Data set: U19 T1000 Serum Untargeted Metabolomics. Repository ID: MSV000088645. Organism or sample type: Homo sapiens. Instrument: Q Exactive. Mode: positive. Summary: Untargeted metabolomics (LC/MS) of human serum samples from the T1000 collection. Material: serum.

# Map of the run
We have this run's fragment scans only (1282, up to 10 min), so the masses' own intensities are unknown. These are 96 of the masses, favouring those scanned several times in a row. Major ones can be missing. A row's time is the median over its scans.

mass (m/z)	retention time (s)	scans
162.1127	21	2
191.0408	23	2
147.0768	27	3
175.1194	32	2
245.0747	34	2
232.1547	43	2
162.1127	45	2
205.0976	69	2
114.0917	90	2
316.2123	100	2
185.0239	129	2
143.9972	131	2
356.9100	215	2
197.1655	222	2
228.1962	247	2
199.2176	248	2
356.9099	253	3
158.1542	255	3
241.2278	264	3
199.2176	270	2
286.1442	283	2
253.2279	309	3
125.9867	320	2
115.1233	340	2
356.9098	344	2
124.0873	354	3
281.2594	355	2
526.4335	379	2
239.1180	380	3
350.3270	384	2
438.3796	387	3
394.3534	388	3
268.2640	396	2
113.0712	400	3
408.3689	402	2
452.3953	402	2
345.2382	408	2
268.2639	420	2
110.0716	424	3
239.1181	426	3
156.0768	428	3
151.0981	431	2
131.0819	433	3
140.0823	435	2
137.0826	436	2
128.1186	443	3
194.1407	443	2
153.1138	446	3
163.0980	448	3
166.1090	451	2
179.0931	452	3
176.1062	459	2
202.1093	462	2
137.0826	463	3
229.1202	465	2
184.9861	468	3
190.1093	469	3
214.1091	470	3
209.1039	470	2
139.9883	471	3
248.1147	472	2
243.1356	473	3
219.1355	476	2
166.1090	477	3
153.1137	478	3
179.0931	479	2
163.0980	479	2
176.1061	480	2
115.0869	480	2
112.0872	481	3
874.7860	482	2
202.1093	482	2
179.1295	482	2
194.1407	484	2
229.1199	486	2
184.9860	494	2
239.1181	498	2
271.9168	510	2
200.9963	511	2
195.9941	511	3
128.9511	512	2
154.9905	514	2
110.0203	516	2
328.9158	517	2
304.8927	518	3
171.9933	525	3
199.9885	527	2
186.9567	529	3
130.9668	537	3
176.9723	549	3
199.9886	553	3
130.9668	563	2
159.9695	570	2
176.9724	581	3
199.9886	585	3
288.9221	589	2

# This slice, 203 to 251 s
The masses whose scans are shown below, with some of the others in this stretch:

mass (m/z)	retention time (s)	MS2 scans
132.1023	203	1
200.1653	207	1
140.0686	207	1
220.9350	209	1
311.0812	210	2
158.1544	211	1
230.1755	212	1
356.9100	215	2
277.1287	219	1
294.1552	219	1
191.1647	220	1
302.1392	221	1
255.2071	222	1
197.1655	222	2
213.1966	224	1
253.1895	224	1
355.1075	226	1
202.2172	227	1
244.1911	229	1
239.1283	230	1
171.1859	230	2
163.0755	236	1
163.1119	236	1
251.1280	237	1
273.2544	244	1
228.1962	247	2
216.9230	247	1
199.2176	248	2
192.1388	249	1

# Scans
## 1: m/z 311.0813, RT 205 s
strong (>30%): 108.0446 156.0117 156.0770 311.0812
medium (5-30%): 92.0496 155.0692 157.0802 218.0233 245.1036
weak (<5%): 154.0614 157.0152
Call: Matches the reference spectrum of Sulfadimethoxine. Formula C12H14N4O4S, ion [M+H]+, structure COc1cc(NS(=O)(=O)c2ccc(N)cc2)nc(OC)n1. The isomer Sulfadoxine (COc1ncnc(NS(=O)(=O)c2ccc(N)cc2)c1OC) fits about as well. Belongs to Benzenoids > Benzene and substituted derivatives.
Assigned peaks: 92.0496 = C6H6N+; 108.0446 = C6H6NO+; 154.0614 = C6H8N3O2+ (loss of C6H7NO2S); 156.0117 = C6H6NO2S+ (loss of C6H9N3O2); 156.0770 = C6H10N3O2+ (loss of C6H5NO2S); 218.0233 = C6H8N3O4S+ (loss of C6H7N); 245.1036 = C12H13N4O2+ (loss of H2O2S); 311.0812 = C12H15N4O4S+ (precursor)

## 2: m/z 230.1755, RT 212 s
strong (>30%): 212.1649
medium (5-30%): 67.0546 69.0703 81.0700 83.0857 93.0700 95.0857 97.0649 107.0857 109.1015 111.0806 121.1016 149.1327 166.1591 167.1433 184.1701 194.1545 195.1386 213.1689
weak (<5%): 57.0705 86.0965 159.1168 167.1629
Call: Likely formula C12H23NO3 ([M+H]+, ion C12H24NO3+). Estimated probability 0.96. Likely class: Fatty Acyls.
Assigned peaks: 57.0705 = C4H9+ (loss of C8H15NO3); 67.0546 = C5H7+ (loss of C7H17NO3); 69.0703 = C5H9+ (loss of C7H15NO3); 81.0700 = C6H9+ (loss of C6H15NO3); 83.0857 = C6H11+ (loss of C6H13NO3); 86.0965 = C5H12N+ (loss of C7H12O3); 93.0700 = C7H9+; 95.0857 = C7H11+ (loss of C5H13NO3); 97.0649 = C6H9O+ (loss of C6H15NO2); 107.0857 = C8H11+; 109.1015 = C8H13+ (loss of C4H11NO3); 111.0806 = C7H11O+ (loss of C5H13NO2); 121.1016 = C9H13+; 149.1327 = C11H17+; 159.1168 = C12H15+; 166.1591 = C11H20N+ (loss of CH2O2 + H2O); 167.1433 = C11H19O+ (loss of CH5NO2); 184.1701 = C11H22NO+ (loss of CH2O2); 194.1545 = C12H20NO+ (loss of 2 H2O); 195.1386 = C12H19O2+ (loss of H2O + NH3); 212.1649 = C12H22NO2+ (loss of H2O)
Candidates for C12H23NO3 [M+H]+, with the chance of each: 21% 12-amino-12-oxododecanoic acid, NC(=O)CCCCCCCCCCC(=O)O (in silico); 79% something else

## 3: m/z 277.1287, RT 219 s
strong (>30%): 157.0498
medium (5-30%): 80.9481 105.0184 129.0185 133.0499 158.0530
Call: [M+H]+, C12H20O7, CCOC(=O)CC(O)(CC(=O)OCC)C(=O)OCC, Triethyl citrate [level 2]. Compound class: Carboxylic acids and derivatives.
Assigned peaks: 105.0184 = C3H5O4+ (loss of C9H16O3); 129.0185 = C5H5O4+ (loss of C7H16O3); 133.0499 = C5H9O4+ (loss of C7H12O3); 157.0498 = C7H9O4+ (loss of C5H12O3)

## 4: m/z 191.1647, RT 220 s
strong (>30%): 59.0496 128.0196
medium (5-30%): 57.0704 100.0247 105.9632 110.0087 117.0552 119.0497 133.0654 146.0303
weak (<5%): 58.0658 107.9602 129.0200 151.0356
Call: Likely formula C10H22O3 ([M+H]+, ion C10H23O3+). Estimated probability 0.91. Likely class: Organooxygen compounds.
Assigned peaks: 57.0704 = C4H9+ (loss of C6H14O3); 59.0496 = C3H7O+ (loss of C7H16O2)
Candidates for C10H22O3 [M+H]+, with the chance of each: 27% 1-(1-butoxypropan-2-yloxy)propan-2-ol, CCCCOCC(C)OCC(C)O; 5% 2-(2-butoxypropoxy)propan-1-ol, CCCCOC(C)COC(C)CO; 3% 3-(3-butoxypropoxy)propan-1-ol, CCCCOCCCOCCCO (in silico); 3% 1-(2-butoxypropoxy)propan-2-ol, CCCCOC(C)COCC(C)O; 62% something else

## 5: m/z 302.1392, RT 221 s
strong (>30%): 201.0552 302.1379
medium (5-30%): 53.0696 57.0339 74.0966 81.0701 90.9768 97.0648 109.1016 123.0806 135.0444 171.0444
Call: Ion formula probably C17H20NO4+. Estimated probability 0.70.
Assigned peaks: 57.0339 = C3H5O+; 74.0966 = C4H12N+; 81.0701 = C6H9+; 97.0648 = C6H9O+; 109.1016 = C8H13+ (loss of C9H7NO4); 123.0806 = C8H11O+ (loss of C9H9NO3); 135.0444 = C8H7O2+ (loss of C9H13NO2); 171.0444 = C11H7O2+ (loss of C6H13NO2); 201.0552 = C12H9O3+ (loss of C5H11NO); 302.1379 = C17H20NO4+ (precursor)

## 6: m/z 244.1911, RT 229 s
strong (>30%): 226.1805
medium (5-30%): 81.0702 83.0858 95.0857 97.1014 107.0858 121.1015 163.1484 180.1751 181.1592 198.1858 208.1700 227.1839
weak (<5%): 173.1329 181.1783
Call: Likely formula C13H25NO3 ([M+H]+, ion C13H26NO3+). Estimated probability 0.98. Likely class: Fatty Acyls.
Assigned peaks: 81.0702 = C6H9+ (loss of C7H17NO3); 83.0858 = C6H11+ (loss of C7H15NO3); 95.0857 = C7H11+ (loss of C6H15NO3); 97.1014 = C7H13+ (loss of C6H13NO3); 107.0858 = C8H11+; 121.1015 = C9H13+; 163.1484 = C12H19+; 173.1329 = C13H17+; 180.1751 = C12H22N+ (loss of CH2O2 + H2O); 181.1592 = C12H21O+ (loss of CH5NO2); 198.1858 = C12H24NO+ (loss of CH2O2); 208.1700 = C13H22NO+ (loss of 2 H2O); 226.1805 = C13H24NO2+ (loss of H2O)
Candidates for C13H25NO3 [M+H]+, with the chance of each: 21% 13-amino-13-oxotridecanoic acid, NC(=O)CCCCCCCCCCCC(=O)O (in silico); 79% something else

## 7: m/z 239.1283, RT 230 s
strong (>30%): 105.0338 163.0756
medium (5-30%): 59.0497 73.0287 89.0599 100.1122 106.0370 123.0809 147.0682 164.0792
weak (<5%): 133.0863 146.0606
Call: Likely formula C13H18O4 ([M+H]+, ion C13H19O4+). Estimated probability 0.95.
Assigned peaks: 59.0497 = C3H7O+ (loss of C10H12O3); 73.0287 = C3H5O2+ (loss of C10H14O2); 89.0599 = C4H9O2+ (loss of C9H10O2); 105.0338 = C7H5O+ (loss of C6H14O3); 123.0809 = C8H11O+ (loss of C5H8O3); 133.0863 = C6H13O3+ (loss of C7H6O); 163.0756 = C10H11O2+ (loss of C3H8O2)
Candidates for C13H18O4 [M+H]+, with the chance of each: 14% 2-[2-(2-methoxyethoxy)ethoxy]-1-phenylethanone, COCCOCCOCC(=O)c1ccccc1; 9% 1-(2-hydroxypropoxy)propan-2-yl benzoate, CC(O)COCC(C)OC(=O)c1ccccc1; 77% something else

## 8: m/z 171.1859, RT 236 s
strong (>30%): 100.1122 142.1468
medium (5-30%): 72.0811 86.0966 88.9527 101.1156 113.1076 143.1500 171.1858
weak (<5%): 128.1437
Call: Likely formula C10H22N2 ([M+H]+, ion C10H23N2+). Estimated probability 0.88.
Assigned peaks: 72.0811 = C4H10N+ (loss of C6H13N); 86.0966 = C5H12N+ (loss of C5H11N); 100.1122 = C6H14N+ (loss of C4H9N); 113.1076 = C6H13N2+ (loss of C4H10); 128.1437 = C8H18N+ (loss of C2H5N); 171.1858 = C10H23N2+ (precursor)
Candidates for C10H22N2 [M+H]+, with the chance of each: 17% N,N,N',N'-tetraethylethene-1,2-diamine, CCN(C=CN(CC)CC)CC; 83% something else

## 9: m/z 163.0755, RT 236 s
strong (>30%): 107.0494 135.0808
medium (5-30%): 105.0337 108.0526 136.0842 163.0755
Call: The ion is C10H11O2+. Estimated probability 1.00.
Assigned peaks: 105.0337 = C7H5O+ (loss of C3H6O); 107.0494 = C7H7O+ (loss of C3H4O); 135.0808 = C9H11O+ (loss of CO); 163.0755 = C10H11O2+ (precursor)

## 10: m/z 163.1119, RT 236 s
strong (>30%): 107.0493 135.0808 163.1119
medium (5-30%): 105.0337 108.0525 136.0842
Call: The ion is C11H15O+. Estimated probability 1.00.
Assigned peaks: 105.0337 = C7H5O+ (loss of C4H10); 107.0493 = C7H7O+ (loss of C4H8); 135.0808 = C9H11O+ (loss of C2H4); 163.1119 = C11H15O+ (precursor)
Candidates for C11H16O2 [M+H-H2O]+, with the chance of each: 18% 1-(4-ethoxyphenyl)propan-1-ol, CCOc1ccc(C(O)CC)cc1; 82% something else

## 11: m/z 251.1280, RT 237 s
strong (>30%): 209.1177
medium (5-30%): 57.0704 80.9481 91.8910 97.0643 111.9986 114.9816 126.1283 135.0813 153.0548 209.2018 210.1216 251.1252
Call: The ion is C14H19O4+. Estimated probability 1.00.
Assigned peaks: 57.0704 = C4H9+ (loss of C10H10O4); 97.0643 = C6H9O+ (loss of C8H10O3); 135.0813 = C9H11O+ (loss of C5H8O3); 153.0548 = C8H9O3+ (loss of C6H10O); 209.1177 = C12H17O3+ (loss of C2H2O)
Candidates, with the chance of each: 12% CCCCCc1oc(CCC(=O)O)c(C(=O)O)c1C as [M+H-H2O]+; 10% (7-methoxy-2,2-dimethyl-3,4-dihydrochromen-6-yl) acetate, COc1cc2c(cc1OC(C)=O)CCC(C)(C)O2 as [M+H]+; 78% something else

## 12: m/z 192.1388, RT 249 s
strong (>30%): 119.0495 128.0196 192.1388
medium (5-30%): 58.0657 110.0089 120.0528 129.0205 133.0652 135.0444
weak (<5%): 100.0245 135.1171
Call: The ion is C12H18NO+. Estimated probability 1.00. Likely class: Benzene and substituted derivatives.
Assigned peaks: 58.0657 = C3H8N+ (loss of C9H10O); 119.0495 = C8H7O+ (loss of C4H11N); 133.0652 = C9H9O+ (loss of C3H9N); 135.1171 = C10H15+ (loss of C2H3NO); 192.1388 = C12H18NO+ (precursor)

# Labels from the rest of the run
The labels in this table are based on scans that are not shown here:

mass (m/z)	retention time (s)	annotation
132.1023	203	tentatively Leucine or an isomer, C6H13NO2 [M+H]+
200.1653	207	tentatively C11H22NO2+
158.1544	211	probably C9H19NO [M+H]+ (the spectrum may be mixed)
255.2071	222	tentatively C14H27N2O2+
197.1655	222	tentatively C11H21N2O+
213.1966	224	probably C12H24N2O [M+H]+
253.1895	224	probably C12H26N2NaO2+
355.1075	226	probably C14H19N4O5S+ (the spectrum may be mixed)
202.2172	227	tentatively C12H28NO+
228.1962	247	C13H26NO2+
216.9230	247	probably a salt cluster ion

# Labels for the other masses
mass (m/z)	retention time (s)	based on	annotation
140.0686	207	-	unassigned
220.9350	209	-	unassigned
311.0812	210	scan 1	putatively Sulfadimethoxine or an isomer, C12H14N4O4S [M+H]+, often an added standard
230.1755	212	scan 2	probably C12H23NO3 [M+H]+
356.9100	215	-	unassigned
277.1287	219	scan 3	putatively Triethyl citrate, C12H20O7 [M+H]+, usually a lab contaminant
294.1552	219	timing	probably [M+NH4]+ of the molecule that gives 277.1287 (putatively Triethyl citrate), usually a lab contaminant
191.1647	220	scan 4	probably C10H22O3 [M+H]+
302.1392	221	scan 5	tentatively C17H20NO4+
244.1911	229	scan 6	probably C13H25NO3 [M+H]+
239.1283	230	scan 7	probably C13H18O4 [M+H]+
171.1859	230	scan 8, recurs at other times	probably C10H22N2 [M+H]+ (perhaps background, or a peak's tail)
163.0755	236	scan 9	C10H11O2+
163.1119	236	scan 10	C11H15O+
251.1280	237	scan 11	C14H19O4+
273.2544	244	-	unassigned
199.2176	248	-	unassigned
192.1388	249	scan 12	C12H18NO+

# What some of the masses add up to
- At 219 s, 2 masses probably come from one molecule, putatively Triethyl citrate (C12H20O7), usually a lab contaminant: 277.1287 [M+H]+ and 294.1552 [M+NH4]+.